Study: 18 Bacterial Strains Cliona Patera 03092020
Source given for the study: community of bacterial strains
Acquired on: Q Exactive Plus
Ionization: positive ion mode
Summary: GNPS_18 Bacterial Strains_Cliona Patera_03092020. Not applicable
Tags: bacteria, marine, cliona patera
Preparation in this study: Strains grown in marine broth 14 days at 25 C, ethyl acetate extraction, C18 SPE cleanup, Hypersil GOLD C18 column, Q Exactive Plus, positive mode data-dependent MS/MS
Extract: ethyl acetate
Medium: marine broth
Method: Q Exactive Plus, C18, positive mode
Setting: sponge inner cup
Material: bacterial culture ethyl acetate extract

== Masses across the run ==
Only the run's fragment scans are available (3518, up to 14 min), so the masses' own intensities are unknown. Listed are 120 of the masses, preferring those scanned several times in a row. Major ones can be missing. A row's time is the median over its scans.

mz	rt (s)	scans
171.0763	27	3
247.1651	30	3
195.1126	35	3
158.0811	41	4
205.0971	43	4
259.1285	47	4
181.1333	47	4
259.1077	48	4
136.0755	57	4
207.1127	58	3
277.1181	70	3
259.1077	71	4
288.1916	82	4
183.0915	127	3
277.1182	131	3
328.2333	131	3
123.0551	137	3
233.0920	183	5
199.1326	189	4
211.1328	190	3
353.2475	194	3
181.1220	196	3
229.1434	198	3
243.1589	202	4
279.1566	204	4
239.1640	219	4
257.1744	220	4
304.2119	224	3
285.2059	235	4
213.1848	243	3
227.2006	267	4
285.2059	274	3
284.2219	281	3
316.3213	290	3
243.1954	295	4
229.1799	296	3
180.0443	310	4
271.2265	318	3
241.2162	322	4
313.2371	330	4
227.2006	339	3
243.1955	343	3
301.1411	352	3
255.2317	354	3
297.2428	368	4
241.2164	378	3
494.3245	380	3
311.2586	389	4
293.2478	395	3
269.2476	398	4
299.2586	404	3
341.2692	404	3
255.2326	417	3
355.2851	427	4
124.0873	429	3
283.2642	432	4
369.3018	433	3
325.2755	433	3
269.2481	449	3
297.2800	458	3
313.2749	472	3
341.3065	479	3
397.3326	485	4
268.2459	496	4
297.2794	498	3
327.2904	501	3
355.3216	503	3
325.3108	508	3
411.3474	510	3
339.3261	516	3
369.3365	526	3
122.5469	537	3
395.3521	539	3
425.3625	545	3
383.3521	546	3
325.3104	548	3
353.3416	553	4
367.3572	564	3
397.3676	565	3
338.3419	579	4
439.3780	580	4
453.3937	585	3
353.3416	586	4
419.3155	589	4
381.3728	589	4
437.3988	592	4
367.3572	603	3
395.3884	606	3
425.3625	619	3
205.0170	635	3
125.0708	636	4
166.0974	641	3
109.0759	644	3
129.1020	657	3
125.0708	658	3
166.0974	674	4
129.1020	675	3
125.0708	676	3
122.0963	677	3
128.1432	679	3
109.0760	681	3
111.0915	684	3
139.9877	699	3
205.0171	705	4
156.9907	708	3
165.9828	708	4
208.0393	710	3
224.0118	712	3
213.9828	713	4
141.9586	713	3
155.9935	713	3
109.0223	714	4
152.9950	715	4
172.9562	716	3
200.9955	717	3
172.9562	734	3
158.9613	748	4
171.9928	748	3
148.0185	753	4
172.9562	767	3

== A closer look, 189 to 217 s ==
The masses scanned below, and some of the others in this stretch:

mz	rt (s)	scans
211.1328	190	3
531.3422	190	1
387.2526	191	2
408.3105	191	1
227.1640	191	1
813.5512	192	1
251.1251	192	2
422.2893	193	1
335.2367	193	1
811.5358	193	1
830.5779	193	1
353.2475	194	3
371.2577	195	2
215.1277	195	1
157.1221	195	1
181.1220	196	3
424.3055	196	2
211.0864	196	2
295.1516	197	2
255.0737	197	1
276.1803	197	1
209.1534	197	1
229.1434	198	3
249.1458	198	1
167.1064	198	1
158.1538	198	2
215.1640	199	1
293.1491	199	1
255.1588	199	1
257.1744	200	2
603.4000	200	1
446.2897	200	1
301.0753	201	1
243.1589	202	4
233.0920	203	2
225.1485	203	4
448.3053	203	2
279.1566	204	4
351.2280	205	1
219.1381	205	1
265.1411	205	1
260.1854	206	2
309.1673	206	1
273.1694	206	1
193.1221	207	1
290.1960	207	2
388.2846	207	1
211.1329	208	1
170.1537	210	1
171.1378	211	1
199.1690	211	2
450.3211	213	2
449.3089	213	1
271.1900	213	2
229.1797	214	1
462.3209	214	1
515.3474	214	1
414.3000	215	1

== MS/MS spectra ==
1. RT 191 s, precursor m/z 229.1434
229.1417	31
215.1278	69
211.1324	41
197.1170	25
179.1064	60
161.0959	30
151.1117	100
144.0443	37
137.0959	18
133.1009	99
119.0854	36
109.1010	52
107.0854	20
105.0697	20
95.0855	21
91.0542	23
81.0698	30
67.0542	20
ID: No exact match. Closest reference: 10-Methoxy-10-oxodecanoic acid, COC(=O)CCCCCCCCC(=O)O ([M+H]+ 217.1434), shifted by +12.0000 (+C). Likely C12H20O4, observed as [M+H]+. Treat the relationship as a lead only.
Assigned peaks: 229.1417 C12H21O4+ (precursor); 215.1278 C11H19O4+ (CH2 lost); 197.1170 C11H17O3+ (CH4O lost); 179.1064 C11H15O2+; 161.0959 C11H13O+; 151.1117 C10H15O+ (C2H6O3 lost); 133.1009 C10H13+; 119.0854 C9H11+; 109.1010 C8H13+ (C4H8O4 lost); 107.0854 C8H11+ (C4H10O4 lost); 105.0697 C8H9+; 95.0855 C7H11+ (C5H10O4 lost); 91.0542 C7H7+; 81.0698 C6H9+ (C6H12O4 lost); 67.0542 C5H7+ (C7H14O4 lost)

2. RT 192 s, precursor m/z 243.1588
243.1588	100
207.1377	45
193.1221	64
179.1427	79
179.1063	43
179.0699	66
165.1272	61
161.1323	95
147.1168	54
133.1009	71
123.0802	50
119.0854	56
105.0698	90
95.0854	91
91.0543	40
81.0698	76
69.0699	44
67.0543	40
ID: Composition C13H23O4+; not identified further. (p = 1.00).
Assigned peaks: 243.1588 C13H23O4+ (precursor); 207.1377 C13H19O2+ (2 H2O lost); 193.1221 C12H17O2+; 179.1427 C12H19O+ (CH2O2 + H2O lost); 179.1063 C11H15O2+; 165.1272 C11H17O+ (C2H6O3 lost); 161.1323 C12H17+; 147.1168 C11H15+; 133.1009 C10H13+; 123.0802 C8H11O+ (C5H12O3 lost); 119.0854 C9H11+; 105.0698 C8H9+; 95.0854 C7H11+ (C6H12O4 lost); 91.0543 C7H7+; 81.0698 C6H9+ (C7H14O4 lost); 69.0699 C5H9+ (C8H14O4 lost); 67.0543 C5H7+ (C8H16O4 lost)

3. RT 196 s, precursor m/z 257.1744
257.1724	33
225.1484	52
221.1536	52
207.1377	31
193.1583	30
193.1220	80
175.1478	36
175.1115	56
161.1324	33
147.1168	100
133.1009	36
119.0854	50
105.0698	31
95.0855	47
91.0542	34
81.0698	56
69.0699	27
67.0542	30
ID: Ion C14H25O4+, likely [M+H]+ of C14H24O4; structure open. (p = 0.87).
Assigned peaks: 257.1724 C14H25O4+ (precursor); 225.1484 C13H21O3+ (CH4O lost); 221.1536 C14H21O2+ (2 H2O lost); 207.1377 C13H19O2+; 193.1583 C13H21O+ (CH2O2 + H2O lost); 193.1220 C12H17O2+; 175.1478 C13H19+; 175.1115 C12H15O+; 161.1324 C12H17+; 147.1168 C11H15+; 133.1009 C10H13+; 119.0854 C9H11+; 105.0698 C8H9+; 95.0855 C7H11+ (C7H14O4 lost); 91.0542 C7H7+; 81.0698 C6H9+ (C8H16O4 lost); 69.0699 C5H9+ (C9H16O4 lost); 67.0542 C5H7+ (C9H18O4 lost)

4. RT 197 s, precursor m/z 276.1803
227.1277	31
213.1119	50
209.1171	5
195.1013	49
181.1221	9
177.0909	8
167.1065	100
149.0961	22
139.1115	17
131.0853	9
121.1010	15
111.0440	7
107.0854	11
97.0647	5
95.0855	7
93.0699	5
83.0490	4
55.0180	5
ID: Ion C13H26NO5+, likely [M+NH4]+ of C13H22O5; structure open. (p = 0.99).
Assigned peaks: 227.1277 C12H19O4+; 213.1119 C11H17O4+; 209.1171 C12H17O3+; 195.1013 C11H15O3+; 181.1221 C11H17O2+; 177.0909 C11H13O2+; 167.1065 C10H15O2+; 149.0961 C10H13O+; 139.1115 C9H15O+ (C4H11NO4 lost); 131.0853 C10H11+; 121.1010 C9H13+; 111.0440 C6H7O2+; 107.0854 C8H11+; 97.0647 C6H9O+ (C7H17NO4 lost); 95.0855 C7H11+ (C6H15NO5 lost); 93.0699 C7H9+; 55.0180 C3H3O+
Ranked candidates for C13H22O5 [M+NH4]+: dimethyl 4-oxoundecanedioate, COC(=O)CCCCCCC(=O)CCC(=O)OC: 0.43; dimethyl 6-oxoundecanedioate, COC(=O)CCCCC(=O)CCCCC(=O)OC: 0.09; dimethyl 5-oxoundecanedioate, COC(=O)CCCCCC(=O)CCCC(=O)OC: 0.06; dimethyl 2-(4-oxobutyl)heptanedioate, COC(=O)CCCCC(CCCC=O)C(=O)OC: 0.06; none of these: 0.36

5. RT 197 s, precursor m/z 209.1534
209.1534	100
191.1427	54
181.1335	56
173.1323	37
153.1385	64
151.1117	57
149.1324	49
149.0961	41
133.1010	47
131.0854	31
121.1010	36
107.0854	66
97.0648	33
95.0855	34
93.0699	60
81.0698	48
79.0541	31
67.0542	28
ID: Composition C13H21O2+; not identified further. (p = 1.00).
Assigned peaks: 209.1534 C13H21O2+ (precursor); 191.1427 C13H19O+ (H2O lost); 173.1323 C13H17+ (2 H2O lost); 151.1117 C10H15O+ (C3H6O lost); 149.1324 C11H17+ (C2H4O2 lost); 149.0961 C10H13O+ (C3H8O lost); 133.1010 C10H13+ (C3H8O2 lost); 131.0854 C10H11+; 121.1010 C9H13+ (C4H8O2 lost); 107.0854 C8H11+ (C5H10O2 lost); 97.0648 C6H9O+ (C7H12O lost); 95.0855 C7H11+ (C6H10O2 lost); 93.0699 C7H9+ (C6H12O2 lost); 81.0698 C6H9+ (C7H12O2 lost); 79.0541 C6H7+ (C7H14O2 lost); 67.0542 C5H7+ (C8H14O2 lost)

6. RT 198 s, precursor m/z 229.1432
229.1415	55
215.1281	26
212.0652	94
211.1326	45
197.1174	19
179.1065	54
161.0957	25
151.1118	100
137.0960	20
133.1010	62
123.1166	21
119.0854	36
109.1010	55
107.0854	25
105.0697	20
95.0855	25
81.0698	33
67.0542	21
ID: Losses from the precursor: H2O to 211.1326, CH4O to 197.1174. Low-mass fragments fit 151.1118 C10H15O+, 123.1166 C9H15+, 109.1010 C8H13+, 107.0854 C8H11+, 95.0855 C7H11+, 81.0698 C6H9+, 67.0542 C5H7+. No formula scored well. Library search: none.

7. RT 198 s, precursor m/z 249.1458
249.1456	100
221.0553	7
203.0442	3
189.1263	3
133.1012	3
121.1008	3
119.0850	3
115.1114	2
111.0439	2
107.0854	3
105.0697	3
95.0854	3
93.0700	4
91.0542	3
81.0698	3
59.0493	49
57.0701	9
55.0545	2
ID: Composition C13H22NaO3+; not identified further. This ion alone may not settle the call. (p = 0.95).
Assigned peaks: 249.1456 C13H22NaO3+ (precursor); 133.1012 C10H13+; 121.1008 C9H13+ (C4H9NaO3 lost); 119.0850 C9H11+; 115.1114 C7H15O+ (C6H7NaO2 lost); 111.0439 C6H7O2+ (C7H15NaO lost); 107.0854 C8H11+ (C5H11NaO3 lost); 105.0697 C8H9+; 95.0854 C7H11+ (C6H11NaO3 lost); 93.0700 C7H9+ (C6H13NaO3 lost); 91.0542 C7H7+; 81.0698 C6H9+ (C7H13NaO3 lost); 59.0493 C3H7O+ (C10H15NaO2 lost); 57.0701 C4H9+ (C9H13NaO3 lost); 55.0545 C4H7+ (C9H15NaO3 lost)

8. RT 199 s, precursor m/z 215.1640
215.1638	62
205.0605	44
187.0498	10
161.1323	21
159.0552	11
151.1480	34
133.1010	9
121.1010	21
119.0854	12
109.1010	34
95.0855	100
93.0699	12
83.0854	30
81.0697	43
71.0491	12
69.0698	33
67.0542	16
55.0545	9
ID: Ion C12H23O3+, likely [M+H]+ of C12H22O3; structure open. (p = 0.96).
Assigned peaks: 215.1638 C12H23O3+ (precursor); 161.1323 C12H17+ (3 H2O lost); 151.1480 C11H19+ (CH2O2 + H2O lost); 133.1010 C10H13+; 121.1010 C9H13+; 119.0854 C9H11+; 109.1010 C8H13+ (C4H10O3 lost); 95.0855 C7H11+ (C5H12O3 lost); 93.0699 C7H9+; 83.0854 C6H11+ (C6H12O3 lost); 81.0697 C6H9+ (C6H14O3 lost); 71.0491 C4H7O+ (C8H16O2 lost); 69.0698 C5H9+ (C7H14O3 lost); 67.0542 C5H7+ (C7H16O3 lost); 55.0545 C4H7+ (C8H16O3 lost)

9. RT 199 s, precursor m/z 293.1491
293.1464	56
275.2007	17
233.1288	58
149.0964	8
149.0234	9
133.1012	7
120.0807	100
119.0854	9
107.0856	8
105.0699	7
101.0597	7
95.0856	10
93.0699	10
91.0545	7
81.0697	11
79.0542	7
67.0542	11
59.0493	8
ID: Losses from the precursor: C2H4O2 to 233.1288. Formula candidates: C15H21N2O4+, score 0.86. Top candidate: [M+H]+ of C15H20N2O4. If C15H21N2O4+: peaks explained: 233.1288 C13H17N2O2+, 149.0964 C10H13O+, 149.0234 C8H5O3+, 133.1012 C10H13+, 120.0807 C8H10N+, 119.0854 C9H11+, 107.0856 C8H11+, 105.0699 C8H9+, 101.0597 C5H9O2+, 95.0856 C7H11+, 93.0699 C7H9+, 91.0545 C7H7+, 81.0697 C6H9+, 79.0542 C6H7+, 67.0542 C5H7+, 59.0493 C3H7O+. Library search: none.

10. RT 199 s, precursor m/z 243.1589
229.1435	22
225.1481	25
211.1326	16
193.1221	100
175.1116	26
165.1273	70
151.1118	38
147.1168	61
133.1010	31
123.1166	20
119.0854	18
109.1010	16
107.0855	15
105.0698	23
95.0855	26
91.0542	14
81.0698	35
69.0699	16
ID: Composition C13H23O4+; not identified further. (p = 1.00).
Assigned peaks: 229.1435 C12H21O4+ (CH2 lost); 225.1481 C13H21O3+ (H2O lost); 211.1326 C12H19O3+ (CH4O lost); 193.1221 C12H17O2+; 175.1116 C12H15O+; 165.1273 C11H17O+ (C2H6O3 lost); 151.1118 C10H15O+ (C3H8O3 lost); 147.1168 C11H15+; 133.1010 C10H13+; 123.1166 C9H15+ (C4H8O4 lost); 119.0854 C9H11+; 109.1010 C8H13+ (C5H10O4 lost); 107.0855 C8H11+ (C5H12O4 lost); 105.0698 C8H9+; 95.0855 C7H11+ (C6H12O4 lost); 91.0542 C7H7+; 81.0698 C6H9+ (C7H14O4 lost); 69.0699 C5H9+ (C8H14O4 lost)

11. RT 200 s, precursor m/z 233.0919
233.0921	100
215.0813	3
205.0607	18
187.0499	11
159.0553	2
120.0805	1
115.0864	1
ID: Best structure, with high confidence: nalidixic acid, CCn1cc(C(=O)O)c(=O)c2ccc(C)nc21 (C12H12N2O3, [M+H]+). (p = 0.93). Class: Diazanaphthalenes.
Assigned peaks: 233.0921 C12H13N2O3+ (precursor); 215.0813 C12H11N2O2+ (H2O lost); 205.0607 C10H9N2O3+ (C2H4 lost); 187.0499 C10H7N2O2+ (C2H6O lost); 159.0553 C9H7N2O+ (C3H6O2 lost)
Ranked candidates for C12H12N2O3 [M+H]+: nalidixic acid, CCn1cc(C(=O)O)c(=O)c2ccc(C)nc21: 0.93; none of these: 0.07

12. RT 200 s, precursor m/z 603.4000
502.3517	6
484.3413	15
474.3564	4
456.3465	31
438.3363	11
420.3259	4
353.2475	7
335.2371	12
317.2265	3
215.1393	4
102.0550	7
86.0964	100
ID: Ion formula probably C34H55N2O7+. (p = 0.53).
Assigned peaks: 502.3517 C30H48NO5+ (C4H7NO2 lost); 484.3413 C30H46NO4+ (C4H9NO3 lost); 474.3564 C29H48NO4+ (C5H7NO3 lost); 456.3465 C29H46NO3+ (C5H9NO4 lost); 438.3363 C29H44NO2+ (C5H11NO5 lost); 420.3259 C29H42NO+ (C5H13NO6 lost); 353.2475 C24H33O2+; 335.2371 C24H31O+; 102.0550 C4H8NO2+; 86.0964 C5H12N+

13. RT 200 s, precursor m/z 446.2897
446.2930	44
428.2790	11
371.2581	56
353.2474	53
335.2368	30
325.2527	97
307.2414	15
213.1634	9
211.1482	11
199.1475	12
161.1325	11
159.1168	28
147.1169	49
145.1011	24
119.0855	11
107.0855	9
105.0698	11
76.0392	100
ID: Composition C24H41NNaO5+; not identified further. This ion alone may not settle the call. (p = 0.90).
Assigned peaks: 446.2930 C24H41NNaO5+ (precursor); 428.2790 C24H39NNaO4+ (H2O lost); 371.2581 C24H35O3+; 353.2474 C24H33O2+; 325.2527 C23H33O+; 307.2414 C23H31+; 213.1634 C16H21+; 211.1482 C16H19+; 199.1475 C15H19+; 161.1325 C12H17+; 159.1168 C12H15+; 147.1169 C11H15+; 145.1011 C11H13+; 119.0855 C9H11+; 107.0855 C8H11+; 105.0698 C8H9+; 76.0392 C2H6NO2+

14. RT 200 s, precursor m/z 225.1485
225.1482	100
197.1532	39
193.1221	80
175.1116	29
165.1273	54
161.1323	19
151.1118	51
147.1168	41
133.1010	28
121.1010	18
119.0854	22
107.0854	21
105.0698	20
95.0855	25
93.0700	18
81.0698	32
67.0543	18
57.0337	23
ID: Composition C13H21O3+; not identified further. (p = 1.00).
Assigned peaks: 225.1482 C13H21O3+ (precursor); 197.1532 C12H21O2+ (CO lost); 193.1221 C12H17O2+ (CH4O lost); 175.1116 C12H15O+; 165.1273 C11H17O+ (C2H4O2 lost); 161.1323 C12H17+ (CH2O2 + H2O lost); 151.1118 C10H15O+ (C3H6O2 lost); 147.1168 C11H15+ (C2H6O3 lost); 133.1010 C10H13+ (C3H8O3 lost); 121.1010 C9H13+ (C4H8O3 lost); 119.0854 C9H11+ (C4H10O3 lost); 107.0854 C8H11+ (C5H10O3 lost); 105.0698 C8H9+ (C5H12O3 lost); 95.0855 C7H11+ (C6H10O3 lost); 93.0700 C7H9+ (C6H12O3 lost); 81.0698 C6H9+ (C7H12O3 lost); 67.0543 C5H7+ (C8H14O3 lost); 57.0337 C3H5O+ (C10H16O2 lost)

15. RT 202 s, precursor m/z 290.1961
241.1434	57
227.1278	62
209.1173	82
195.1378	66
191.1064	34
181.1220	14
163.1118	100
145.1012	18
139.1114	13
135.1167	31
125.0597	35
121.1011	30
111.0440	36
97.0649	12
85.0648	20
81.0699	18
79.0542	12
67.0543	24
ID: Ion C14H28NO5+, likely [M+NH4]+ of C14H24O5; structure open. (p = 0.96).
Assigned peaks: 241.1434 C13H21O4+; 227.1278 C12H19O4+; 209.1173 C12H17O3+; 195.1378 C12H19O2+; 191.1064 C12H15O2+; 181.1220 C11H17O2+; 163.1118 C11H15O+; 145.1012 C11H13+; 139.1114 C9H15O+ (C5H13NO4 lost); 135.1167 C10H15+; 125.0597 C7H9O2+; 121.1011 C9H13+; 111.0440 C6H7O2+; 97.0649 C6H9O+ (C8H19NO4 lost); 85.0648 C5H9O+; 81.0699 C6H9+; 79.0542 C6H7+; 67.0543 C5H7+

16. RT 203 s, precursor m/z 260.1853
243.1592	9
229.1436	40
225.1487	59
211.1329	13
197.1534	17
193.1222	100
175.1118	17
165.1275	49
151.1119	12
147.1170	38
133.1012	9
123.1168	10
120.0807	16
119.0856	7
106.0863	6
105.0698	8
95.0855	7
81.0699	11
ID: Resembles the [M+H]+ spectrum of a known compound (NC(CCCCCC(=O)O)CCCCC(=O)O, m/z 246.1700); the precursor differs by +CH2. Likely C13H25NO4, observed as [M+H]+. The formula is firmer than the structure.
Assigned peaks: 243.1592 C13H23O4+ (NH3 lost); 229.1436 C12H21O4+ (CH5N lost); 225.1487 C13H21O3+ (H2O + NH3 lost); 211.1329 C12H19O3+; 193.1222 C12H17O2+; 175.1118 C12H15O+; 165.1275 C11H17O+; 151.1119 C10H15O+; 147.1170 C11H15+; 133.1012 C10H13+; 123.1168 C9H15+ (C4H11NO4 lost); 119.0856 C9H11+; 105.0698 C8H9+; 95.0855 C7H11+ (C6H15NO4 lost); 81.0699 C6H9+ (C7H17NO4 lost)

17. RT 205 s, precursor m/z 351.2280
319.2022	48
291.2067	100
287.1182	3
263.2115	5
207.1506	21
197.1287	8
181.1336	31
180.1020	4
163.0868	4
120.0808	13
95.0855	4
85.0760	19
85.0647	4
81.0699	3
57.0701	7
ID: Losses from the precursor: CH4O to 319.2022, C2H4O2 to 291.2067. Formula candidates: C19H31N2O4+, score 0.89. Top candidate: [M+H]+ of C19H30N2O4. If C19H31N2O4+: assigned product ions: 319.2022 C18H27N2O3+, 291.2067 C17H27N2O2+, 263.2115 C16H27N2O+, 197.1287 C10H17N2O2+, 181.1336 C10H17N2O+, 163.0868 C9H11N2O+, 120.0808 C8H10N+, 85.0760 C4H9N2+, 57.0701 C4H9+. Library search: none.

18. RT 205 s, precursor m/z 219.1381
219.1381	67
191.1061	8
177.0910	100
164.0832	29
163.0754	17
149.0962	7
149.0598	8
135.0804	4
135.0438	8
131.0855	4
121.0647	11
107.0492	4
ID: Composition C14H19O2+; not identified further. (p = 0.99).
Assigned peaks: 219.1381 C14H19O2+ (precursor); 191.1061 C12H15O2+ (C2H4 lost); 177.0910 C11H13O2+ (C3H6 lost); 164.0832 C10H12O2+•; 163.0754 C10H11O2+ (C4H8 lost); 149.0962 C10H13O+ (C4H6O lost); 149.0598 C9H9O2+ (C5H10 lost); 135.0804 C9H11O+ (C5H8O lost); 135.0438 C8H7O2+ (C6H12 lost); 131.0855 C10H11+ (C4H8O2 lost); 121.0647 C8H9O+ (C6H10O lost)
Ranked candidates for C14H18O2 [M+H]+: 2,2,7,7-tetramethyl-3,6-dihydrofuro[3,2-g][1]benzofuran, CC1(C)Cc2ccc3c(c2O1)OC(C)(C)C3: 0.12; 3,8-dimethyl-2,3,4,7,8,9-hexahydropyrano[2,3-g]chromene, CC1COc2cc3c(cc2C1)OCC(C)C3: 0.05; 2,2-dimethyl-7-(2-methylprop-2-enoxy)-3H-1-benzofuran, C=C(C)COc1cccc2c1OC(C)(C)C2: 0.04; none of these: 0.79

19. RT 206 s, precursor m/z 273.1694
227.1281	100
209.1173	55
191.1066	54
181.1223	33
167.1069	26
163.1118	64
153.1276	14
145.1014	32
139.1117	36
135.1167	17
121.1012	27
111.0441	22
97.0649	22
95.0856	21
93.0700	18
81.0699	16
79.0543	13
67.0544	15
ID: Appears at about the same time as scan 15, and together they fit one molecule, C14H24O5, as [M+NH4]+ there and [M+H]+ here. The ion is then C14H25O5+.
Assigned peaks: 227.1281 C12H19O4+ (C2H6O lost); 209.1173 C12H17O3+; 191.1066 C12H15O2+; 181.1223 C11H17O2+ (C3H8O3 lost); 167.1069 C10H15O2+ (C4H10O3 lost); 163.1118 C11H15O+; 153.1276 C10H17O+ (C4H8O4 lost); 145.1014 C11H13+; 139.1117 C9H15O+ (C5H10O4 lost); 135.1167 C10H15+ (C4H10O5 lost); 121.1012 C9H13+ (C5H12O5 lost); 111.0441 C6H7O2+ (C8H18O3 lost); 97.0649 C6H9O+ (C8H16O4 lost); 95.0856 C7H11+ (C7H14O5 lost); 93.0700 C7H9+ (C7H16O5 lost); 81.0699 C6H9+ (C8H16O5 lost); 79.0543 C6H7+ (C8H18O5 lost); 67.0544 C5H7+

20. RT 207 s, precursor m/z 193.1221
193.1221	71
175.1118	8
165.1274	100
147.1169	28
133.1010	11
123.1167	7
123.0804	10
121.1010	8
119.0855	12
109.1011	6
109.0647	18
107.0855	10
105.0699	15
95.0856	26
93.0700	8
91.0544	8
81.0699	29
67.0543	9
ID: Composition C12H17O2+; not identified further. (p = 1.00).
Assigned peaks: 193.1221 C12H17O2+ (precursor); 175.1118 C12H15O+ (H2O lost); 165.1274 C11H17O+ (CO lost); 147.1169 C11H15+ (CH2O2 lost); 133.1010 C10H13+ (C2H4O2 lost); 123.1167 C9H15+ (C3H2O2 lost); 123.0804 C8H11O+ (C4H6O lost); 121.1010 C9H13+ (C3H4O2 lost); 119.0855 C9H11+ (C3H6O2 lost); 109.1011 C8H13+ (C4H4O2 lost); 109.0647 C7H9O+ (C5H8O lost); 107.0855 C8H11+ (C4H6O2 lost); 105.0699 C8H9+ (C4H8O2 lost); 95.0856 C7H11+ (C5H6O2 lost); 93.0700 C7H9+ (C5H8O2 lost); 91.0544 C7H7+ (C5H10O2 lost); 81.0699 C6H9+ (C6H8O2 lost); 67.0543 C5H7+ (C7H10O2 lost)

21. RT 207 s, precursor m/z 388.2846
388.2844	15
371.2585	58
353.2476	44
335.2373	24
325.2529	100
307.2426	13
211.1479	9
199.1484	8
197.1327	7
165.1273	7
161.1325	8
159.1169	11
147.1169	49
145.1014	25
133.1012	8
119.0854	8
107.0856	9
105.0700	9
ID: Composition C24H38NO3+; not identified further. (p = 1.00). Class: Steroids and steroid derivatives.
Assigned peaks: 388.2844 C24H38NO3+ (precursor); 371.2585 C24H35O3+ (NH3 lost); 353.2476 C24H33O2+ (H2O + NH3 lost); 335.2373 C24H31O+ (2 H2O + NH3 lost); 325.2529 C23H33O+ (CH5NO2 lost); 307.2426 C23H31+; 211.1479 C16H19+ (C8H19NO3 lost); 199.1484 C15H19+ (C9H19NO3 lost); 197.1327 C15H17+ (C9H21NO3 lost); 165.1273 C11H17O+; 161.1325 C12H17+; 159.1169 C12H15+; 147.1169 C11H15+; 145.1014 C11H13+; 133.1012 C10H13+; 119.0854 C9H11+; 107.0856 C8H11+; 105.0700 C8H9+

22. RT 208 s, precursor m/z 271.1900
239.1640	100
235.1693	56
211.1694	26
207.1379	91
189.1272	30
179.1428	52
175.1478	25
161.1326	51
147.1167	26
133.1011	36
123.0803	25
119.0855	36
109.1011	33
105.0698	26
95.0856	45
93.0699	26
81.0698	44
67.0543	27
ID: Ion C15H27O4+, likely [M+H]+ of C15H26O4; structure open. (p = 0.86).
Assigned peaks: 239.1640 C14H23O3+ (CH4O lost); 235.1693 C15H23O2+ (2 H2O lost); 211.1694 C13H23O2+ (C2H4O2 lost); 207.1379 C13H19O2+; 189.1272 C13H17O+; 179.1428 C12H19O+ (C3H8O3 lost); 175.1478 C13H19+; 161.1326 C12H17+; 147.1167 C11H15+; 133.1011 C10H13+; 123.0803 C8H11O+ (C7H16O3 lost); 119.0855 C9H11+; 109.1011 C8H13+ (C7H14O4 lost); 105.0698 C8H9+; 95.0856 C7H11+ (C8H16O4 lost); 93.0699 C7H9+ (C8H18O4 lost); 81.0698 C6H9+ (C9H18O4 lost); 67.0543 C5H7+

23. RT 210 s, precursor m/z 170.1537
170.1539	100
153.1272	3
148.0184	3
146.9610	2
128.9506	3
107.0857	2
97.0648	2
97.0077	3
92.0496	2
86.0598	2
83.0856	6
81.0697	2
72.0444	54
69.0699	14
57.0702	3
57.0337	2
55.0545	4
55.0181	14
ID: Tentatively the lipid FA 10:1 amide (C10H19NO, [M+H]+). (p = 0.67).
Assigned peaks: 170.1539 C10H20NO+ (precursor); 153.1272 C10H17O+ (NH3 lost); 97.0648 C6H9O+ (C4H11N lost); 83.0856 C6H11+ (C4H9NO lost); 72.0444 C3H6NO+ (C7H14 lost); 69.0699 C5H9+ (C5H11NO lost); 57.0702 C4H9+ (C6H11NO lost); 57.0337 C3H5O+ (C7H15N lost); 55.0545 C4H7+ (C6H13NO lost); 55.0181 C3H3O+ (C7H17N lost)

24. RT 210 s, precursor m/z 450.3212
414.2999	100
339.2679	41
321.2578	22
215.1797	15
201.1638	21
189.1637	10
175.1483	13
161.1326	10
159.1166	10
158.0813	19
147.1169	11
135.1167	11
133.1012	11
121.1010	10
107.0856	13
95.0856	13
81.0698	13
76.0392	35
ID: Putatively Glycoursodeoxycholic acid (C26H43NO5, [M+H]+): C12(C)CCC3C(C(O)CC4CC(O)CCC43C)C1CCC2C(C)CCC(=O)NCC(=O)O The spectrum does not separate it from glycodeoxycholic acid (CC(CCC(=O)NCC(=O)O)C1CCC2C3CCC4CC(O)CCC4(C)C3CC(O)C12C). Belongs to Lipids and lipid-like molecules > Steroids and steroid derivatives.
Assigned peaks: 414.2999 C26H40NO3+ (2 H2O lost); 339.2679 C24H35O+; 321.2578 C24H33+; 215.1797 C16H23+; 201.1638 C15H21+; 189.1637 C14H21+; 175.1483 C13H19+; 161.1326 C12H17+; 159.1166 C12H15+; 158.0813 C7H12NO3+; 147.1169 C11H15+; 135.1167 C10H15+; 133.1012 C10H13+; 121.1010 C9H13+; 107.0856 C8H11+; 95.0856 C7H11+; 81.0698 C6H9+; 76.0392 C2H6NO2+

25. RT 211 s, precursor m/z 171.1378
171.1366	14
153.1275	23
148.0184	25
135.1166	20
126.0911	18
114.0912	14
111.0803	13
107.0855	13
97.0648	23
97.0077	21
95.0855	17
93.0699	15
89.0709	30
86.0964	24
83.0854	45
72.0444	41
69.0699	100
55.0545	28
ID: Losses from the precursor: H2O to 153.1275, 2 H2O to 135.1166. Low-mass fragments fit 153.1275 C10H17O+, 97.0648 C6H9O+, 95.0855 C7H11+, 83.0854 C6H11+, 69.0699 C5H9+, 55.0545 C4H7+. No formula scored well. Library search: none.

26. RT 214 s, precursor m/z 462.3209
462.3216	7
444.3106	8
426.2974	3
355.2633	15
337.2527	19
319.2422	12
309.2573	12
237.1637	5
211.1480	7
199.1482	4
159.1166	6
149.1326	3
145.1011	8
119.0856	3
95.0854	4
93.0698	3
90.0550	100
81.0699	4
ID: Ion C27H44NO5+, likely [M+H]+ of C27H43NO5; structure open. (p = 0.80).
Assigned peaks: 462.3216 C27H44NO5+ (precursor); 444.3106 C27H42NO4+ (H2O lost); 355.2633 C24H35O2+ (C3H9NO3 lost); 337.2527 C24H33O+; 319.2422 C24H31+; 309.2573 C23H33+ (C4H11NO5 lost); 237.1637 C18H21+; 211.1480 C16H19+; 159.1166 C12H15+; 145.1011 C11H13+; 95.0854 C7H11+; 90.0550 C3H8NO2+

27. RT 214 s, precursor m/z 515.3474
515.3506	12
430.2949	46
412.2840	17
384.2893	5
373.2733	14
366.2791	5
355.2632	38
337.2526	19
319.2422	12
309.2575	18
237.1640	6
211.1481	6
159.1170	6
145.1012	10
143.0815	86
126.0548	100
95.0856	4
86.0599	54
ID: Composition C30H47N2O5+; not identified further. (p = 0.93). Class: Steroids and steroid derivatives.
Assigned peaks: 515.3506 C30H47N2O5+ (precursor); 430.2949 C26H40NO4+ (C4H7NO lost); 412.2840 C26H38NO3+ (C4H9NO2 lost); 384.2893 C25H38NO2+ (C5H9NO3 lost); 373.2733 C24H37O3+ (C6H10N2O2 lost); 366.2791 C25H36NO+ (C5H11NO4 lost); 355.2632 C24H35O2+ (C6H12N2O3 lost); 337.2526 C24H33O+ (C6H14N2O4 lost); 319.2422 C24H31+ (C6H16N2O5 lost); 309.2575 C23H33+; 237.1640 C18H21+; 211.1481 C16H19+; 159.1170 C12H15+; 145.1012 C11H13+; 143.0815 C6H11N2O2+; 126.0548 C6H8NO2+; 95.0856 C7H11+; 86.0599 C4H8NO+

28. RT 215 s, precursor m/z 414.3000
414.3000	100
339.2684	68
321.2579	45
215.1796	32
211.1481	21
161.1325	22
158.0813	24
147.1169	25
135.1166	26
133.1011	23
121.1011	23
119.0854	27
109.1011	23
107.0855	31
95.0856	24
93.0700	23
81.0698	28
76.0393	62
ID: Comes out with scan 24, and together they fit one molecule, C26H43NO5, as [M+H]+ there and [M+H-2H2O]+ here. That would make the ion C26H40NO3+.
Assigned peaks: 414.3000 C26H40NO3+ (precursor); 339.2684 C24H35O+ (C2H5NO2 lost); 321.2579 C24H33+ (C2H7NO3 lost); 215.1796 C16H23+ (C10H17NO3 lost); 211.1481 C16H19+; 161.1325 C12H17+; 158.0813 C7H12NO3+; 147.1169 C11H15+; 135.1166 C10H15+; 133.1011 C10H13+; 121.1011 C9H13+; 119.0854 C9H11+; 109.1011 C8H13+; 107.0855 C8H11+; 95.0856 C7H11+; 93.0700 C7H9+; 81.0698 C6H9+; 76.0393 C2H6NO2+

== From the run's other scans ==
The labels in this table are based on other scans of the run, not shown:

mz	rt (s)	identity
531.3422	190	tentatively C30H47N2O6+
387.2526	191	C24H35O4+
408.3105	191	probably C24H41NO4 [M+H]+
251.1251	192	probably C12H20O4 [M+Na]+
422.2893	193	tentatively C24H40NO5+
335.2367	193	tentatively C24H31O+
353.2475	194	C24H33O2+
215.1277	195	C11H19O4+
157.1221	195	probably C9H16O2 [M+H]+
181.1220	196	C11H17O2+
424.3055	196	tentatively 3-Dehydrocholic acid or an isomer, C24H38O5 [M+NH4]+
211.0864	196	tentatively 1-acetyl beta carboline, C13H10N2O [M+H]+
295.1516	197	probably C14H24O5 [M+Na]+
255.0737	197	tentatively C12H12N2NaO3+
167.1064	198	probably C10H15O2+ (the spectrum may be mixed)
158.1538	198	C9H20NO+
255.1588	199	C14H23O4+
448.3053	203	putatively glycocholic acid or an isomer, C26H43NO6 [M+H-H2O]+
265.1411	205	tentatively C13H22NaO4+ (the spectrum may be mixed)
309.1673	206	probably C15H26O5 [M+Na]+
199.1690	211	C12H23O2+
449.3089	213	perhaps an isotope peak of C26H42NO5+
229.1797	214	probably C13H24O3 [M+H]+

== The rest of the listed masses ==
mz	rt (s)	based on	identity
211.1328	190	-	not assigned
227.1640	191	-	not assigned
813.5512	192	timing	probably [2M+H]+ of the molecule that gives 424.3055 (tentatively 3-Dehydrocholic acid or an isomer)
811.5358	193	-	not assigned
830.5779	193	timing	probably [2M+NH4]+ of the molecule that gives 424.3055 (tentatively 3-Dehydrocholic acid or an isomer)
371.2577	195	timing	probably [M+H-2H2O]+ of the molecule that gives 424.3055 (tentatively 3-Dehydrocholic acid or an isomer)
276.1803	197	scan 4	probably C13H22O5 [M+NH4]+
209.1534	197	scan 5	C13H21O2+
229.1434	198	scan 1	probably C12H20O4 [M+H]+
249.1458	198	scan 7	probably C13H22NaO3+
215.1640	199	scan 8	probably C12H22O3 [M+H]+
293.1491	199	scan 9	not assigned
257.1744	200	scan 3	probably C14H24O4 [M+H]+
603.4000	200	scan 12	tentatively C34H55N2O7+
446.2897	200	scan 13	probably C24H41NNaO5+
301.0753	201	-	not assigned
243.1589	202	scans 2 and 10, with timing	probably [M+H-NH3]+ of the molecule that gives 260.1854 (C13H25NO4)
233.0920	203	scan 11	nalidixic acid, C12H12N2O3 [M+H]+
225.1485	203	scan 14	C13H21O3+
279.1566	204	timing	probably [M+Na]+ of the molecule that gives 257.1744 (C14H24O4)
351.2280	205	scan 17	not assigned
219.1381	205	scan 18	C14H19O2+
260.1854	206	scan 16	probably C13H25NO4 [M+H]+
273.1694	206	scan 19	probably C14H24O5 [M+H]+
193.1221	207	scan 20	C12H17O2+
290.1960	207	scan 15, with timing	probably [M+NH4]+ of the molecule that gives 273.1694 (C14H24O5)
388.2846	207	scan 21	C24H38NO3+
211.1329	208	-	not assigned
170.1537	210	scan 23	tentatively FA 10:1 amide, C10H19NO [M+H]+
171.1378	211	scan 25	not assigned
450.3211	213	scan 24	putatively Glycoursodeoxycholic acid or an isomer, C26H43NO5 [M+H]+
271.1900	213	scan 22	probably C15H26O4 [M+H]+
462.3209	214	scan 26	probably C27H43NO5 [M+H]+
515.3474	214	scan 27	C30H47N2O5+
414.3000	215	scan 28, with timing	probably [M+H-2H2O]+ of the molecule that gives 450.3211 (putatively Glycoursodeoxycholic acid or an isomer)

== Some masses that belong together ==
- At 196 s, 4 masses probably come from one molecule, tentatively 3-Dehydrocholic acid or an isomer (C24H38O5): 424.3055 [M+NH4]+, 371.2577 [M+H-2H2O]+, 813.5512 [2M+H]+ and 830.5779 [2M+NH4]+.
- At 200 s, 2 masses probably come from one molecule, C14H24O4: 257.1744 [M+H]+ and 279.1566 [M+Na]+.
- At 206 s, 2 masses probably come from one molecule, C13H25NO4: 260.1854 [M+H]+ and 243.1589 [M+H-NH3]+.
- At 206 s, 2 masses probably come from one molecule, C14H24O5: 273.1694 [M+H]+ and 290.1960 [M+NH4]+.
- At 213 s, 2 masses probably come from one molecule, putatively Glycoursodeoxycholic acid or an isomer (C26H43NO5): 450.3211 [M+H]+ and 414.3000 [M+H-2H2O]+.